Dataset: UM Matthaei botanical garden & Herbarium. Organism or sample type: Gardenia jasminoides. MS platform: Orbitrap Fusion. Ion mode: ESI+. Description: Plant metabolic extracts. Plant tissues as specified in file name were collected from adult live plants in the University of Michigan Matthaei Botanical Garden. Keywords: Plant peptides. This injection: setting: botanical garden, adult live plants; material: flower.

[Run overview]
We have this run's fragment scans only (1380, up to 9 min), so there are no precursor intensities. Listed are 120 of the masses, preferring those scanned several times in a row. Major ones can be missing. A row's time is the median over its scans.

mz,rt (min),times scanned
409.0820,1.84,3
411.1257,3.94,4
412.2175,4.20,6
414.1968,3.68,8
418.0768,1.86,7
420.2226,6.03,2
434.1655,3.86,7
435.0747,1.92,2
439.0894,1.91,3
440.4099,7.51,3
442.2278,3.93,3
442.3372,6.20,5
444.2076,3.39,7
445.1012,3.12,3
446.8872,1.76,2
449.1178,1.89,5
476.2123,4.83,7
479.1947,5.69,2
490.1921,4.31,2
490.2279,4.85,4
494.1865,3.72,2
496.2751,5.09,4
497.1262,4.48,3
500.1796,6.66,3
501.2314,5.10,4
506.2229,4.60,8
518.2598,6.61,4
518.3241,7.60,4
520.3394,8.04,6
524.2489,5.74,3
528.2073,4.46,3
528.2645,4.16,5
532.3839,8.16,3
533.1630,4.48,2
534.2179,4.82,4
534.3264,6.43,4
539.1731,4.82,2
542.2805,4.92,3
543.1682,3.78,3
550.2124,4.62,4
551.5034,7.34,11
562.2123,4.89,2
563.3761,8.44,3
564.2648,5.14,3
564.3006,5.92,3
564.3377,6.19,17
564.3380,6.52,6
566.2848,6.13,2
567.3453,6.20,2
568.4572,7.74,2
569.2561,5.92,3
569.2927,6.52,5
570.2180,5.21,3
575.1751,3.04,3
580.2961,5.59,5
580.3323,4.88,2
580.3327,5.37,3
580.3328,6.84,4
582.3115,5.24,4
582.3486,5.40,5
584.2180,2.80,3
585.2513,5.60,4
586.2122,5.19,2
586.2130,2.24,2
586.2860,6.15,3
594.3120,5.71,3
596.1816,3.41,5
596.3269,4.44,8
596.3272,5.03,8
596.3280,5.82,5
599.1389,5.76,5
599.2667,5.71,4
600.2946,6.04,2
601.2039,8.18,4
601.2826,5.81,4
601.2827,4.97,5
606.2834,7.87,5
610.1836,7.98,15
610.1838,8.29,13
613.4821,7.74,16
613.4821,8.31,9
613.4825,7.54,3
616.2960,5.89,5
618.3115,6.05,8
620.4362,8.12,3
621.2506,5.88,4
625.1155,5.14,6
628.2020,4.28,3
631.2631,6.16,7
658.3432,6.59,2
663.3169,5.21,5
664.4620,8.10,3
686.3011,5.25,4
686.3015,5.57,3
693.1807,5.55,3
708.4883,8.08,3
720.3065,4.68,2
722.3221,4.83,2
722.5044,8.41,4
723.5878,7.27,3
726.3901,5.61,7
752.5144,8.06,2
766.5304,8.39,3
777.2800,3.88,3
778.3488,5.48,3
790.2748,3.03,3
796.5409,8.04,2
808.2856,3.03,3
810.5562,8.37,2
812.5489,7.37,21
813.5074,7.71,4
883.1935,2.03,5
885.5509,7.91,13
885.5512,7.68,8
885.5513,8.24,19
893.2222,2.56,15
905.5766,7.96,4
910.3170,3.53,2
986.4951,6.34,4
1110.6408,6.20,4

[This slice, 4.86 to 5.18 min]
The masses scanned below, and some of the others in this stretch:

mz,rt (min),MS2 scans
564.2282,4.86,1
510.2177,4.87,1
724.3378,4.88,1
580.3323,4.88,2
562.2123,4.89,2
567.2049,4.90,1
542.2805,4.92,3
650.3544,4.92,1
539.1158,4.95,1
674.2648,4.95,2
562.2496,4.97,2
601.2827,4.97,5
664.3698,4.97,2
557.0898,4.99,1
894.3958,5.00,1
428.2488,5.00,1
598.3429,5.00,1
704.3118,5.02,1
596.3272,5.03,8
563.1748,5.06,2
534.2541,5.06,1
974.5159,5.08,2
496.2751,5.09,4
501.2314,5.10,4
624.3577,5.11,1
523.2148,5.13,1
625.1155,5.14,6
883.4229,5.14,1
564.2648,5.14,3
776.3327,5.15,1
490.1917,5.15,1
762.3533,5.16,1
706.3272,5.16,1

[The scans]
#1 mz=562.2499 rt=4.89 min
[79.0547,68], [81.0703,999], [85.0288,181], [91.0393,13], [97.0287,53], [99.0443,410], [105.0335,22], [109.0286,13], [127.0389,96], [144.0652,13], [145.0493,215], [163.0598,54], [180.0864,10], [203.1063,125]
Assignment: Tentative composition C25H40NO13+. This ion alone may not settle the call. (p = 0.90).
Fragment ions:
203.1063: C13H15O2+
163.0598: C6H11O5+
145.0493: C6H9O4+
127.0389: C6H7O3+
99.0443: C5H7O2+
97.0287: C5H5O2+
85.0288: C4H5O2+
81.0703: C6H9+
79.0547: C6H7+

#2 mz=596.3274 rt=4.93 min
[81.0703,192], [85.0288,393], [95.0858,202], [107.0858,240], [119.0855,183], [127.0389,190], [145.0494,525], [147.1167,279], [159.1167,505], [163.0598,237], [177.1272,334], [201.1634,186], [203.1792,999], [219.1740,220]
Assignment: Ion C27H50NO13+, likely [M+NH4]+ of C27H46O13; structure open. (p = 0.93).
Fragment ions:
219.1740: C15H23O+
203.1792: C15H23+
201.1634: C15H21+
177.1272: C12H17O+
163.0598: C6H11O5+
159.1167: C12H15+
147.1167: C11H15+
145.0494: C6H9O4+
127.0389: C6H7O3+
119.0855: C9H11+
107.0858: C8H11+
95.0858: C7H11+
85.0288: C4H5O2+
81.0703: C6H9+

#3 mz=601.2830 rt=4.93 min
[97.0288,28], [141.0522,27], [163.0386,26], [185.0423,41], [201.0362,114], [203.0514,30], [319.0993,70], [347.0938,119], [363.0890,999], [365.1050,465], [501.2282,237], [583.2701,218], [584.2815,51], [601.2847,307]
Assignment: Elutes with scan 2, and together they fit one molecule, C27H46O13, as [M+NH4]+ there and [M+Na]+ here. The ion is then C27H46NaO13+.
Fragment ions:
601.2847: C27H46NaO13+ (precursor)
365.1050: C12H22NaO11+
363.0890: C12H20NaO11+
347.0938: C12H20NaO10+
319.0993: C11H20NaO9+
201.0362: C6H10NaO6+
185.0423: C6H10NaO5+

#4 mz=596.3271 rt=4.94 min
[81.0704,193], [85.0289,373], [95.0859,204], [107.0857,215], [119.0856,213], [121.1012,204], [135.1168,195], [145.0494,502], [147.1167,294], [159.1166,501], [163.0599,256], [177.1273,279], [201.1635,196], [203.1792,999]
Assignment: Ion C27H50NO13+, likely [M+NH4]+ of C27H46O13; structure open. (p = 0.99).
Fragment ions:
203.1792: C15H23+
201.1635: C15H21+
177.1273: C12H17O+
163.0599: C6H11O5+
159.1166: C12H15+
147.1167: C11H15+
145.0494: C6H9O4+
135.1168: C10H15+
121.1012: C9H13+
119.0856: C9H11+
107.0857: C8H11+
95.0859: C7H11+
85.0289: C4H5O2+
81.0704: C6H9+

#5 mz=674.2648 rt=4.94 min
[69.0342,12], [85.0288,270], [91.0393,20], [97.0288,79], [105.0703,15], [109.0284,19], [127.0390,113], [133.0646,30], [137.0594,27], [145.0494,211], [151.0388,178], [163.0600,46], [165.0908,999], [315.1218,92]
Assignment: Ion C30H44NO16+, likely [M+NH4]+ of C30H40O16; structure open. (p = 0.99). Class: Tannins.
Fragment ions:
315.1218: C18H19O5+
165.0908: C10H13O2+
163.0600: C6H11O5+
151.0388: C8H7O3+
145.0494: C6H9O4+
127.0390: C6H7O3+
97.0288: C5H5O2+
85.0288: C4H5O2+

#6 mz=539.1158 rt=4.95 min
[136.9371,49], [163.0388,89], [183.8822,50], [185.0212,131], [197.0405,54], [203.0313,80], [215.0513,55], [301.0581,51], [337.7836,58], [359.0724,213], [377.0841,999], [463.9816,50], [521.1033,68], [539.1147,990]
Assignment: Isochlorogenic acid A, O=C(C=Cc1ccc(O)c(O)c1)OC1CC(O)(C(=O)O)CC(OC(=O)C=Cc2ccc(O)c(O)c2)C1O or a close isomer (C25H24O12, [M+Na]+). (p = 0.92). Class: Organooxygen compounds.
Fragment ions:
539.1147: C25H24NaO12+ (precursor)
377.0841: C16H18NaO9+ loss of C9H6O3
203.0313: C9H8NaO4+
185.0212: C9H6NaO3+
163.0388: C9H7O3+
Structure candidates for C25H24O12 [M+Na]+, most likely first:
Isochlorogenic acid A, O=C(C=Cc1ccc(O)c(O)c1)OC1CC(O)(C(=O)O)CC(OC(=O)C=Cc2ccc(O)c(O)c2)C1O, p=0.36
3,4-di-O-caffeoylquinic acid, O=C(C=Cc1ccc(O)c(O)c1)OC1CC(O)(C(=O)O)CC(O)C1OC(=O)C=Cc1ccc(O)c(O)c1, p=0.10
Cynarin, O=C(C=Cc1ccc(O)c(O)c1)OC1CC(OC(=O)C=Cc2ccc(O)c(O)c2)(C(=O)O)CC(O)C1O, p=0.08
1,4-Dicaffeoylquinic acid, O=C(C=Cc1ccc(O)c(O)c1)OC1C(O)CC(OC(=O)C=Cc2ccc(O)c(O)c2)(C(=O)O)CC1O, p=0.04
none of these, p=0.42

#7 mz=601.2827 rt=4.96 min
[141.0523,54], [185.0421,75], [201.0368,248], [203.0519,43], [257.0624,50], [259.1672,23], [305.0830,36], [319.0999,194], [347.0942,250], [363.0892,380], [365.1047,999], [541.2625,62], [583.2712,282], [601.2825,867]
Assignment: Elutes with scan 2, and together they fit one molecule, C27H46O13, as [M+NH4]+ there and [M+Na]+ here. That would make the ion C27H46NaO13+.
Fragment ions:
601.2825: C27H46NaO13+ (precursor)
583.2712: C27H44NaO12+ loss of H2O
541.2625: C25H42NaO11+ loss of C2H4O2
365.1047: C12H22NaO11+
363.0892: C12H20NaO11+
347.0942: C12H20NaO10+
319.0999: C11H20NaO9+
257.0624: C9H14NaO7+
203.0519: C6H12NaO6+
201.0368: C6H10NaO6+
185.0421: C6H10NaO5+
141.0523: C5H10NaO3+

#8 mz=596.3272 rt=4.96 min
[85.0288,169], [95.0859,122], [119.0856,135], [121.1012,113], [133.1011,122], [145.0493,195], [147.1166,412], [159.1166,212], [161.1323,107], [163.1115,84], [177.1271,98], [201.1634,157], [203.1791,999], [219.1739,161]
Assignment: Ion C27H50NO13+, likely [M+NH4]+ of C27H46O13; structure open. (p = 0.94).
Fragment ions:
219.1739: C15H23O+
203.1791: C15H23+
201.1634: C15H21+
177.1271: C12H17O+
163.1115: C11H15O+
161.1323: C12H17+
159.1166: C12H15+
147.1166: C11H15+
145.0493: C6H9O4+
133.1011: C10H13+
121.1012: C9H13+
119.0856: C9H11+
95.0859: C7H11+
85.0288: C4H5O2+

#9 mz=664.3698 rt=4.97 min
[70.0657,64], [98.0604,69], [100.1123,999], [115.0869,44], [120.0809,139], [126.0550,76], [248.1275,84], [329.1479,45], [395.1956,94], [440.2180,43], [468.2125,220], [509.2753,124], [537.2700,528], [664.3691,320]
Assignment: Ion C36H50N5O7+, likely [M+H]+ of C36H49N5O7; structure open. (p = 0.93).
Fragment ions:
664.3691: C36H50N5O7+ (precursor)
537.2700: C29H37N4O6+ loss of C7H13NO
509.2753: C28H37N4O5+ loss of C8H13NO2
468.2125: C25H30N3O6+ loss of C11H20N2O
440.2180: C24H30N3O5+
395.1956: C23H27N2O4+
248.1275: C14H18NO3+
126.0550: C6H8NO2+
120.0809: C8H10N+
115.0869: C5H11N2O+
100.1123: C6H14N+
98.0604: C5H8NO+
70.0657: C4H8N+
Structure candidates for C36H49N5O7 [M+H]+, most likely first:
CCC(C)C(NC)C(=O)N1CCCC1C(=O)NC1C(=O)NC(Cc2ccccc2)C(=O)NC(C(=O)O)Cc2ccc(cc2)OC1C(C)C (in silico), p=0.10
none of these, p=0.90

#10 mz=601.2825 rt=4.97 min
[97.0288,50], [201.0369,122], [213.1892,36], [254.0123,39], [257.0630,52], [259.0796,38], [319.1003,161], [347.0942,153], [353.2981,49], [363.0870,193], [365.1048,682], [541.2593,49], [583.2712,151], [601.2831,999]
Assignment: Appears at about the same time as scan 2, and the two masses fit one molecule, C27H46O13, as [M+NH4]+ there and [M+Na]+ here. So this ion is probably C27H46NaO13+.
Fragment ions:
601.2831: C27H46NaO13+ (precursor)
583.2712: C27H44NaO12+ loss of H2O
365.1048: C12H22NaO11+
347.0942: C12H20NaO10+
319.1003: C11H20NaO9+
259.0796: C9H16NaO7+
257.0630: C9H14NaO7+
201.0369: C6H10NaO6+
97.0288: C5H5O2+

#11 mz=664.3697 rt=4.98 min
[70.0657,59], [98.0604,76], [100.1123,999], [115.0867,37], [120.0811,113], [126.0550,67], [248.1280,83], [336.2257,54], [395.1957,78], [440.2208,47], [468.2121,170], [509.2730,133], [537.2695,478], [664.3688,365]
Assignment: Ion C36H50N5O7+, likely [M+H]+ of C36H49N5O7; structure open. (p = 0.93).
Fragment ions:
664.3688: C36H50N5O7+ (precursor)
537.2695: C29H37N4O6+ loss of C7H13NO
468.2121: C25H30N3O6+ loss of C11H20N2O
395.1957: C23H27N2O4+
248.1280: C14H18NO3+
126.0550: C6H8NO2+
120.0811: C8H10N+
100.1123: C6H14N+
98.0604: C5H8NO+
70.0657: C4H8N+
Structure candidates for C36H49N5O7 [M+H]+, most likely first:
CCC(C)C(NC)C(=O)N1CCCC1C(=O)NC1C(=O)NC(Cc2ccccc2)C(=O)NC(C(=O)O)Cc2ccc(cc2)OC1C(C)C (in silico), p=0.10
none of these, p=0.90

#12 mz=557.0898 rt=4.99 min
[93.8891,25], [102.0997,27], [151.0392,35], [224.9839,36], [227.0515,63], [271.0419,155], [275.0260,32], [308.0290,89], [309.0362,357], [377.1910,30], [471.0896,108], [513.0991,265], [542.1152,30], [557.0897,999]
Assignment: Ion C24H22NaO14+, likely [M+Na]+ of C24H22O14; structure open. (p = 0.97). Class: Flavonoids.
Fragment ions:
557.0897: C24H22NaO14+ (precursor)
513.0991: C23H22NaO12+ loss of CO2
471.0896: C21H20NaO11+ loss of C3H2O3
309.0362: C15H10NaO6+
308.0290: C15H9NaO6+•
271.0419: C9H12NaO8+
151.0392: C8H7O3+
Structure candidates for C24H22O14 [M+Na]+, most likely first:
UNII-Y21Y84KXUM, O=C(O)CC(=O)OCC1OC(Oc2c(-c3ccc(O)cc3)oc3cc(O)cc(O)c3c2=O)C(O)C(O)C1O, p=0.49
O=C(O)CC(=O)OC1C(O)C(CO)OC(Oc2c(-c3ccc(O)cc3)oc3cc(O)cc(O)c3c2=O)C1O, p=0.13
O=C(O)CC(=O)OC1C(CO)OC(Oc2c(-c3ccc(O)cc3)oc3cc(O)cc(O)c3c2=O)C(O)C1O, p=0.11
none of these, p=0.27

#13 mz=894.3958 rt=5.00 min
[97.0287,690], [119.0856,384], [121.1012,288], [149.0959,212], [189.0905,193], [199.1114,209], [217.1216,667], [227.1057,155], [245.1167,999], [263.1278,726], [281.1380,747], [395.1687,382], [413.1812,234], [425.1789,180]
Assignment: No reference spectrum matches. Formula: undetermined. Low-mass fragments fit 149.0959 C10H13O+, 121.1012 C9H13+, 119.0856 C9H11+, 97.0287 C5H5O2+.

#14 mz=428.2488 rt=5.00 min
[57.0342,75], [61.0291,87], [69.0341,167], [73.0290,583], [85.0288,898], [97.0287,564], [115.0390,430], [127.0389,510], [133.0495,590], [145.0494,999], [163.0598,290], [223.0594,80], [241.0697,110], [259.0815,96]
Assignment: Ion C18H38NO10+, likely [M+NH4]+ of C18H34O10; structure open. (p = 1.00). Class: Fatty Acyls.
Fragment ions:
223.0594: C11H11O5+
163.0598: C6H11O5+
145.0494: C6H9O4+
133.0495: C5H9O4+
127.0389: C6H7O3+
115.0390: C5H7O3+
97.0287: C5H5O2+
85.0288: C4H5O2+
73.0290: C3H5O2+
69.0341: C4H5O+
61.0291: C2H5O2+
57.0342: C3H5O+
Structure candidates for C18H34O10 [M+NH4]+, most likely first:
CCCCCCCOC1OC(COC2OCC(O)C(O)C2O)C(O)C(O)C1O (in silico), p=0.20
none of these, p=0.80

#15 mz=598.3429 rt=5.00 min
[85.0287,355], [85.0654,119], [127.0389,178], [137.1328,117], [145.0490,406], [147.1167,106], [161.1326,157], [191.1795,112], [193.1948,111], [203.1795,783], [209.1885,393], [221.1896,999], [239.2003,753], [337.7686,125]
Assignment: Ion C27H52NO13+, likely [M+NH4]+ of C27H48O13; structure open. (p = 0.99).
Fragment ions:
239.2003: C15H27O2+
221.1896: C15H25O+
203.1795: C15H23+
193.1948: C14H25+
191.1795: C14H23+
161.1326: C12H17+
147.1167: C11H15+
145.0490: C6H9O4+
137.1328: C10H17+
127.0389: C6H7O3+
85.0654: C5H9O+
85.0287: C4H5O2+
Structure candidates for C27H48O13 [M+NH4]+, most likely first:
CC(C)C1CCC2(C)C(CCC2(O)COC2OC(CO)C(O)C(O)C2O)C1COC1OC(CO)C(O)C(O)C1O, p=0.38
none of these, p=0.62

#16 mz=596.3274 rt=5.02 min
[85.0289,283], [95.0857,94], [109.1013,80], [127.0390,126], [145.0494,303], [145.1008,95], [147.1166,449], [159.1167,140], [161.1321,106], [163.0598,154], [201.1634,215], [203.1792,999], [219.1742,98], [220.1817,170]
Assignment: Ion C27H50NO13+, likely [M+NH4]+ of C27H46O13; structure open. (p = 0.93).
Fragment ions:
220.1817: C15H24O+•
219.1742: C15H23O+
203.1792: C15H23+
201.1634: C15H21+
163.0598: C6H11O5+
161.1321: C12H17+
159.1167: C12H15+
147.1166: C11H15+
145.1008: C11H13+
145.0494: C6H9O4+
127.0390: C6H7O3+
109.1013: C8H13+
95.0857: C7H11+
85.0289: C4H5O2+

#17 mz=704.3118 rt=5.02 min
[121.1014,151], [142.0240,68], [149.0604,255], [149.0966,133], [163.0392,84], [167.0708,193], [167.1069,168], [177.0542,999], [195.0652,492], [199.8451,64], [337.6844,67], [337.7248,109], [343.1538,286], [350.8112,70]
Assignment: Tentative composition C32H50NO16+. (p = 0.73).
Fragment ions:
343.1538: C20H23O5+
195.0652: C10H11O4+
177.0542: C10H9O3+
167.1069: C10H15O2+
167.0708: C9H11O3+
163.0392: C9H7O3+
149.0966: C10H13O+
149.0604: C9H9O2+
121.1014: C9H13+

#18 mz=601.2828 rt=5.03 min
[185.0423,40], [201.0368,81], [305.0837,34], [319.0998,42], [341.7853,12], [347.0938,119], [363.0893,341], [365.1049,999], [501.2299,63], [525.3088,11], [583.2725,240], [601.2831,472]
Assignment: Elutes with scan 2, and the two masses fit one molecule, C27H46O13, as [M+NH4]+ there and [M+Na]+ here. That would make the ion C27H46NaO13+.
Fragment ions:
601.2831: C27H46NaO13+ (precursor)
583.2725: C27H44NaO12+ loss of H2O
501.2299: C22H38NaO11+ loss of C5H8O2
365.1049: C12H22NaO11+
363.0893: C12H20NaO11+
347.0938: C12H20NaO10+
319.0998: C11H20NaO9+
201.0368: C6H10NaO6+
185.0423: C6H10NaO5+

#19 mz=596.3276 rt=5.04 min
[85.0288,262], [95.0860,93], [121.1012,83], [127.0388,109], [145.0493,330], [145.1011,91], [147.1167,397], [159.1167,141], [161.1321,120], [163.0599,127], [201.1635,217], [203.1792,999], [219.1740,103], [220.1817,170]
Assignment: Ion C27H50NO13+, likely [M+NH4]+ of C27H46O13; structure open. (p = 0.93).
Fragment ions:
220.1817: C15H24O+•
219.1740: C15H23O+
203.1792: C15H23+
201.1635: C15H21+
163.0599: C6H11O5+
161.1321: C12H17+
159.1167: C12H15+
147.1167: C11H15+
145.1011: C11H13+
145.0493: C6H9O4+
127.0388: C6H7O3+
121.1012: C9H13+
95.0860: C7H11+
85.0288: C4H5O2+

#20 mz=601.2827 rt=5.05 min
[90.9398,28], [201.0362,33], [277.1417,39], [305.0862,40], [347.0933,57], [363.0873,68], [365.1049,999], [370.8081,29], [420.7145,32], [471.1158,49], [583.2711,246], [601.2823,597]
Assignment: Elutes with scan 2, and the two masses fit one molecule, C27H46O13, as [M+NH4]+ there and [M+Na]+ here. So this ion is probably C27H46NaO13+.
Fragment ions:
601.2823: C27H46NaO13+ (precursor)
583.2711: C27H44NaO12+ loss of H2O
365.1049: C12H22NaO11+
305.0862: C12H17O9+

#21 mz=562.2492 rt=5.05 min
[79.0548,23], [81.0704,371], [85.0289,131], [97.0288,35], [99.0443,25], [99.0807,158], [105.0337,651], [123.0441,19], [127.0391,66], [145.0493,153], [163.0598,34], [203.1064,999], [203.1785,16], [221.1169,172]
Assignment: Ion C25H40NO13+, likely [M+NH4]+ of C25H36O13; structure open. (p = 0.72).
Fragment ions:
221.1169: C13H17O3+
203.1064: C13H15O2+
145.0493: C6H9O4+
127.0391: C6H7O3+
105.0337: C7H5O+
99.0807: C6H11O+
85.0289: C4H5O2+
81.0704: C6H9+

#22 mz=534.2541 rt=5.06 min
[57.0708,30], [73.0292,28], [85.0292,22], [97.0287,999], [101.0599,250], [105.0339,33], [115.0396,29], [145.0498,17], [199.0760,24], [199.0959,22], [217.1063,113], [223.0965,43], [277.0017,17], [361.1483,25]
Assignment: Ion C24H40NO12+, likely [M+NH4]+ of C24H36O12; structure open. (p = 0.74).
Fragment ions:
223.0965: C12H15O4+
217.1063: C10H17O5+
101.0599: C5H9O2+
97.0287: C5H5O2+
Structure candidates for C24H36O12 [M+NH4]+, most likely first:
CC(C)CC(=O)OCC1(O)COC(OC2C(Oc3ccc(CCO)cc3)OC(CO)C(O)C2O)C1O, p=0.17
CCC(C)C(=O)OCC1(O)COC(OC2C(Oc3ccc(CCO)cc3)OC(CO)C(O)C2O)C1O, p=0.15
none of these, p=0.68

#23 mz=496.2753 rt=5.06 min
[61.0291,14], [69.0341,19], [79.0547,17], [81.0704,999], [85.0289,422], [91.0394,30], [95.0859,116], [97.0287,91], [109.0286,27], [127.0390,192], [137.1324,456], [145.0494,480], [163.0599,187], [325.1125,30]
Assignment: [M+NH4]+ of C22H38O11; a weak lead is Jasminoside N, CC(C)=CCCC(C)=CCOC1OC(COC2OC(CO)C(O)C(O)C2O)C(O)C(O)C1O or something close to it. (p = 0.51). Class: Prenol lipids.
Fragment ions:
163.0599: C6H11O5+
145.0494: C6H9O4+
137.1324: C10H17+
127.0390: C6H7O3+
97.0287: C5H5O2+
95.0859: C7H11+
85.0289: C4H5O2+
81.0704: C6H9+
Structure candidates for C22H38O11 [M+NH4]+, most likely first:
Jasminoside N, CC(C)=CCCC(C)=CCOC1OC(COC2OC(CO)C(O)C(O)C2O)C(O)C(O)C1O, p=0.12
C=CC(C)(CCC=C(C)C)OC1OC(CO)C(OC2OC(CO)C(O)C(O)C2O)C(O)C1O, p=0.09
CC(C)=CCCC(C)=CCOC1OC(CO)C(OC2OC(CO)C(O)C(O)C2O)C(O)C1O, p=0.06
C=CC(C)(CCC=C(C)C)OC1OC(COC2OC(CO)C(O)C(O)C2O)C(O)C(O)C1O (in silico), p=0.03
none of these, p=0.70

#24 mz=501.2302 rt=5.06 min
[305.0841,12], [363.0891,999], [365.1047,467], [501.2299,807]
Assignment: Comes out with scan 23, and the two masses fit one molecule, C22H38O11, as [M+NH4]+ there and [M+Na]+ here. So this ion is probably C22H38NaO11+.
Fragment ions:
501.2299: C22H38NaO11+ (precursor)
365.1047: C12H22NaO11+ loss of C10H16
363.0891: C12H20NaO11+ loss of C10H18
Structure candidates for C22H38O11 [M+Na]+, most likely first:
C=CC(C)(CCC=C(C)C)OC1OC(COC2OC(CO)C(O)C(O)C2O)C(O)C(O)C1O (in silico), p=0.15
C=CC(C)(CCC=C(C)C)OC1OC(CO)C(OC2OC(CO)C(O)C(O)C2O)C(O)C1O, p=0.07
Jasminoside N, CC(C)=CCCC(C)=CCOC1OC(COC2OC(CO)C(O)C(O)C2O)C(O)C(O)C1O, p=0.05
none of these, p=0.73

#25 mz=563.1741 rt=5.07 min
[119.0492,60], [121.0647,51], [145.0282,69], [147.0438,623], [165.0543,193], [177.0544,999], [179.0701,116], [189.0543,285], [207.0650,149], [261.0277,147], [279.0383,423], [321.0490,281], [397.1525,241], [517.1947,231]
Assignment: Ion formula C27H31O13+; adduct and structure open. (p = 0.99). Class: Prenol lipids.
Fragment ions:
207.0650: C11H11O4+
189.0543: C11H9O3+
179.0701: C10H11O3+
177.0544: C10H9O3+
165.0543: C9H9O3+
147.0438: C9H7O2+
145.0282: C9H5O2+
121.0647: C8H9O+
119.0492: C8H7O+

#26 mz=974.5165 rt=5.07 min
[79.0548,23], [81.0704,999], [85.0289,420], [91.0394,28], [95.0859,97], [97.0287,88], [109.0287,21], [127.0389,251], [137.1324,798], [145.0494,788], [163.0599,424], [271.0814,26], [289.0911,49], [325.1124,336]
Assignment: Elutes with scan 23, and together they fit one molecule, C22H38O11, as [M+NH4]+ there and [2M+NH4]+ here. That would make the ion C44H80NO22+.
Fragment ions:
325.1124: C12H21O10+
289.0911: C12H17O8+
163.0599: C6H11O5+
145.0494: C6H9O4+
137.1324: C10H17+
127.0389: C6H7O3+
97.0287: C5H5O2+
95.0859: C7H11+
85.0289: C4H5O2+
81.0704: C6H9+

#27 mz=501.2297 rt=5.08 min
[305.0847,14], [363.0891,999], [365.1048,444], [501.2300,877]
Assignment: Comes out with scan 23, and together they fit one molecule, C22H38O11, as [M+NH4]+ there and [M+Na]+ here. The ion is then C22H38NaO11+.
Fragment ions:
501.2300: C22H38NaO11+ (precursor)
365.1048: C12H22NaO11+ loss of C10H16
363.0891: C12H20NaO11+ loss of C10H18
Structure candidates for C22H38O11 [M+Na]+, most likely first:
C=CC(C)(CCC=C(C)C)OC1OC(COC2OC(CO)C(O)C(O)C2O)C(O)C(O)C1O (in silico), p=0.15
C=CC(C)(CCC=C(C)C)OC1OC(CO)C(OC2OC(CO)C(O)C(O)C2O)C(O)C1O, p=0.07
Jasminoside N, CC(C)=CCCC(C)=CCOC1OC(COC2OC(CO)C(O)C(O)C2O)C(O)C(O)C1O, p=0.05
none of these, p=0.73

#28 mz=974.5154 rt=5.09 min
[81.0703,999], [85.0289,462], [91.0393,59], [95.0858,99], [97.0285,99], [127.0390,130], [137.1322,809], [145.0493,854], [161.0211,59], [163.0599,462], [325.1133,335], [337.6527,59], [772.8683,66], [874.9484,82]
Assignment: Elutes with scan 23, and the two masses fit one molecule, C22H38O11, as [M+NH4]+ there and [2M+NH4]+ here. That would make the ion C44H80NO22+.
Fragment ions:
325.1133: C12H21O10+
163.0599: C6H11O5+
145.0493: C6H9O4+
137.1322: C10H17+
127.0390: C6H7O3+
97.0285: C5H5O2+
95.0858: C7H11+
91.0393: C3H7O3+
85.0289: C4H5O2+
81.0703: C6H9+

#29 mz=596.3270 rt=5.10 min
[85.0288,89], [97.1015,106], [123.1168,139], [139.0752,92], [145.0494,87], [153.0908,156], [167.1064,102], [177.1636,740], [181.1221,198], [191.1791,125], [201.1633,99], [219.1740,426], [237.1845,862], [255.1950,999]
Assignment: Ion C27H50NO13+, likely [M+NH4]+ of C27H46O13; structure open. (p = 0.97).
Fragment ions:
255.1950: C15H27O3+
237.1845: C15H25O2+
219.1740: C15H23O+
201.1633: C15H21+
191.1791: C14H23+
181.1221: C11H17O2+
177.1636: C13H21+
167.1064: C10H15O2+
153.0908: C9H13O2+
145.0494: C6H9O4+
139.0752: C8H11O2+
123.1168: C9H15+
97.1015: C7H13+
85.0288: C4H5O2+

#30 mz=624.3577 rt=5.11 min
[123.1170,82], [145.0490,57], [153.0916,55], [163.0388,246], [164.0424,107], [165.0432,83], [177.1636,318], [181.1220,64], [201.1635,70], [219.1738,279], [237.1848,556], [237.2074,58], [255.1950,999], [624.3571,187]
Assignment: Tentative composition C29H54NO13+. This scan alone may not settle the call. (p = 0.68).
Fragment ions:
624.3571: C29H54NO13+ (precursor)
255.1950: C15H27O3+
237.1848: C15H25O2+
219.1738: C15H23O+
201.1635: C15H21+
181.1220: C11H17O2+
177.1636: C13H21+
163.0388: C9H7O3+
153.0916: C9H13O2+
145.0490: C6H9O4+
123.1170: C9H15+

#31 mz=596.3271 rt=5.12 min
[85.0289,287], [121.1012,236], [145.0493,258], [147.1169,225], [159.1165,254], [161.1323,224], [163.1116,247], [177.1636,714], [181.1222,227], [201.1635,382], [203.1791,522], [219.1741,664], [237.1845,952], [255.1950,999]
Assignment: Ion C27H50NO13+, likely [M+NH4]+ of C27H46O13; structure open. (p = 0.97).
Fragment ions:
255.1950: C15H27O3+
237.1845: C15H25O2+
219.1741: C15H23O+
203.1791: C15H23+
201.1635: C15H21+
181.1222: C11H17O2+
177.1636: C13H21+
163.1116: C11H15O+
161.1323: C12H17+
159.1165: C12H15+
147.1169: C11H15+
145.0493: C6H9O4+
121.1012: C9H13+
85.0289: C4H5O2+

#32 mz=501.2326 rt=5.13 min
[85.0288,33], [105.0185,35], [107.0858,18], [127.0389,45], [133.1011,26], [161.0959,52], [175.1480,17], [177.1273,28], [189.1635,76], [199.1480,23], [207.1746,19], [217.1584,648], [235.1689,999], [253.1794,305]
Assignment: Elutes with scan 23, and the two masses fit one molecule, C22H38O11, as [M+NH4]+ there and [M+Na]+ here. Without that clue: Ion formula C24H37O11+; adduct and structure open. (p = 0.98). Class: Prenol lipids.
Fragment ions:
253.1794: C15H25O3+
235.1689: C15H23O2+
217.1584: C15H21O+
189.1635: C14H21+
161.0959: C11H13O+
127.0389: C6H7O3+

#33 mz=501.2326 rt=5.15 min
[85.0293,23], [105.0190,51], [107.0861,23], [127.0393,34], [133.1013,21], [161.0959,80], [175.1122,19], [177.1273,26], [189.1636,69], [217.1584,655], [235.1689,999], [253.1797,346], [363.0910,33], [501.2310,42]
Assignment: Appears at about the same time as scan 23, and together they fit one molecule, C22H38O11, as [M+NH4]+ there and [M+Na]+ here. From this scan alone: Ion C24H37O11+, likely [M+H]+ of C24H36O11; structure open. (p = 0.92).
Fragment ions:
501.2310: C24H37O11+ (precursor)
253.1797: C15H25O3+
235.1689: C15H23O2+
217.1584: C15H21O+
189.1636: C14H21+
161.0959: C11H13O+
105.0190: C3H5O4+

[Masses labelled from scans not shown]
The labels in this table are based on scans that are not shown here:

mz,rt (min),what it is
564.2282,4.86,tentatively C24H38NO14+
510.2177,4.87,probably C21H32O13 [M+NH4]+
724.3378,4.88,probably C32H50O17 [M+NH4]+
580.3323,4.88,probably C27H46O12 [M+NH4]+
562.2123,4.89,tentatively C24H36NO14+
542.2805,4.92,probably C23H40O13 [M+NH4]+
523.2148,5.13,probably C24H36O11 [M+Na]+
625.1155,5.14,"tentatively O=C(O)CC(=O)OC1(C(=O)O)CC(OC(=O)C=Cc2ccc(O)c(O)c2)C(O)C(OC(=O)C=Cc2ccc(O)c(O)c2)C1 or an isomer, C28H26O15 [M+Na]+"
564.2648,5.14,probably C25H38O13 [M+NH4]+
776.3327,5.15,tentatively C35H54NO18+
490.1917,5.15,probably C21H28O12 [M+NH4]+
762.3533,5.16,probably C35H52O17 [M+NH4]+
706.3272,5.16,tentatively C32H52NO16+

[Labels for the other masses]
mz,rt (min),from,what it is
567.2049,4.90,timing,probably [M+Na]+ of the molecule that gives 562.2496 (C25H36O13)
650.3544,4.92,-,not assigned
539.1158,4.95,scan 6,"Isochlorogenic acid A or an isomer, C25H24O12 [M+Na]+"
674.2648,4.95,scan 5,probably C30H40O16 [M+NH4]+
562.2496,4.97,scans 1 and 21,probably C25H36O13 [M+NH4]+
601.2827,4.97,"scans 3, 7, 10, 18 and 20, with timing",probably [M+Na]+ of the molecule that gives 596.3272 (C27H46O13)
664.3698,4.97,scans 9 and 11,probably C36H49N5O7 [M+H]+
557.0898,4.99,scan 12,probably C24H22O14 [M+Na]+
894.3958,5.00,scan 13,not assigned
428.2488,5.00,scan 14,probably C18H34O10 [M+NH4]+
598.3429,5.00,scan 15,probably C27H48O13 [M+NH4]+
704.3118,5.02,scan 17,tentatively C32H50NO16+
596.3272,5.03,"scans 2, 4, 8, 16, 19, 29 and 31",probably C27H46O13 [M+NH4]+
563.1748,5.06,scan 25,C27H31O13+
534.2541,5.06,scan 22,probably C24H36O12 [M+NH4]+
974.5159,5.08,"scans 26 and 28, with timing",probably [2M+NH4]+ of the molecule that gives 496.2751 (tentatively Jasminoside N or an isomer)
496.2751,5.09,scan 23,"tentatively Jasminoside N or an isomer, C22H38O11 [M+NH4]+"
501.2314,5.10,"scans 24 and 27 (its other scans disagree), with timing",probably [M+Na]+ of the molecule that gives 496.2751 (tentatively Jasminoside N or an isomer)
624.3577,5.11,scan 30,tentatively C29H54NO13+
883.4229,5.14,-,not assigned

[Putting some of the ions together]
- At 4.97 min, 2 masses probably come from one molecule, C25H36O13: 562.2496 [M+NH4]+ and 567.2049 [M+Na]+.
- At 5.03 min, 2 masses probably come from one molecule, C27H46O13: 596.3272 [M+NH4]+ and 601.2827 [M+Na]+.
- At 5.09 min, 3 masses probably come from one molecule, tentatively Jasminoside N or an isomer (C22H38O11): 496.2751 [M+NH4]+, 501.2314 [M+Na]+ and 974.5159 [2M+NH4]+.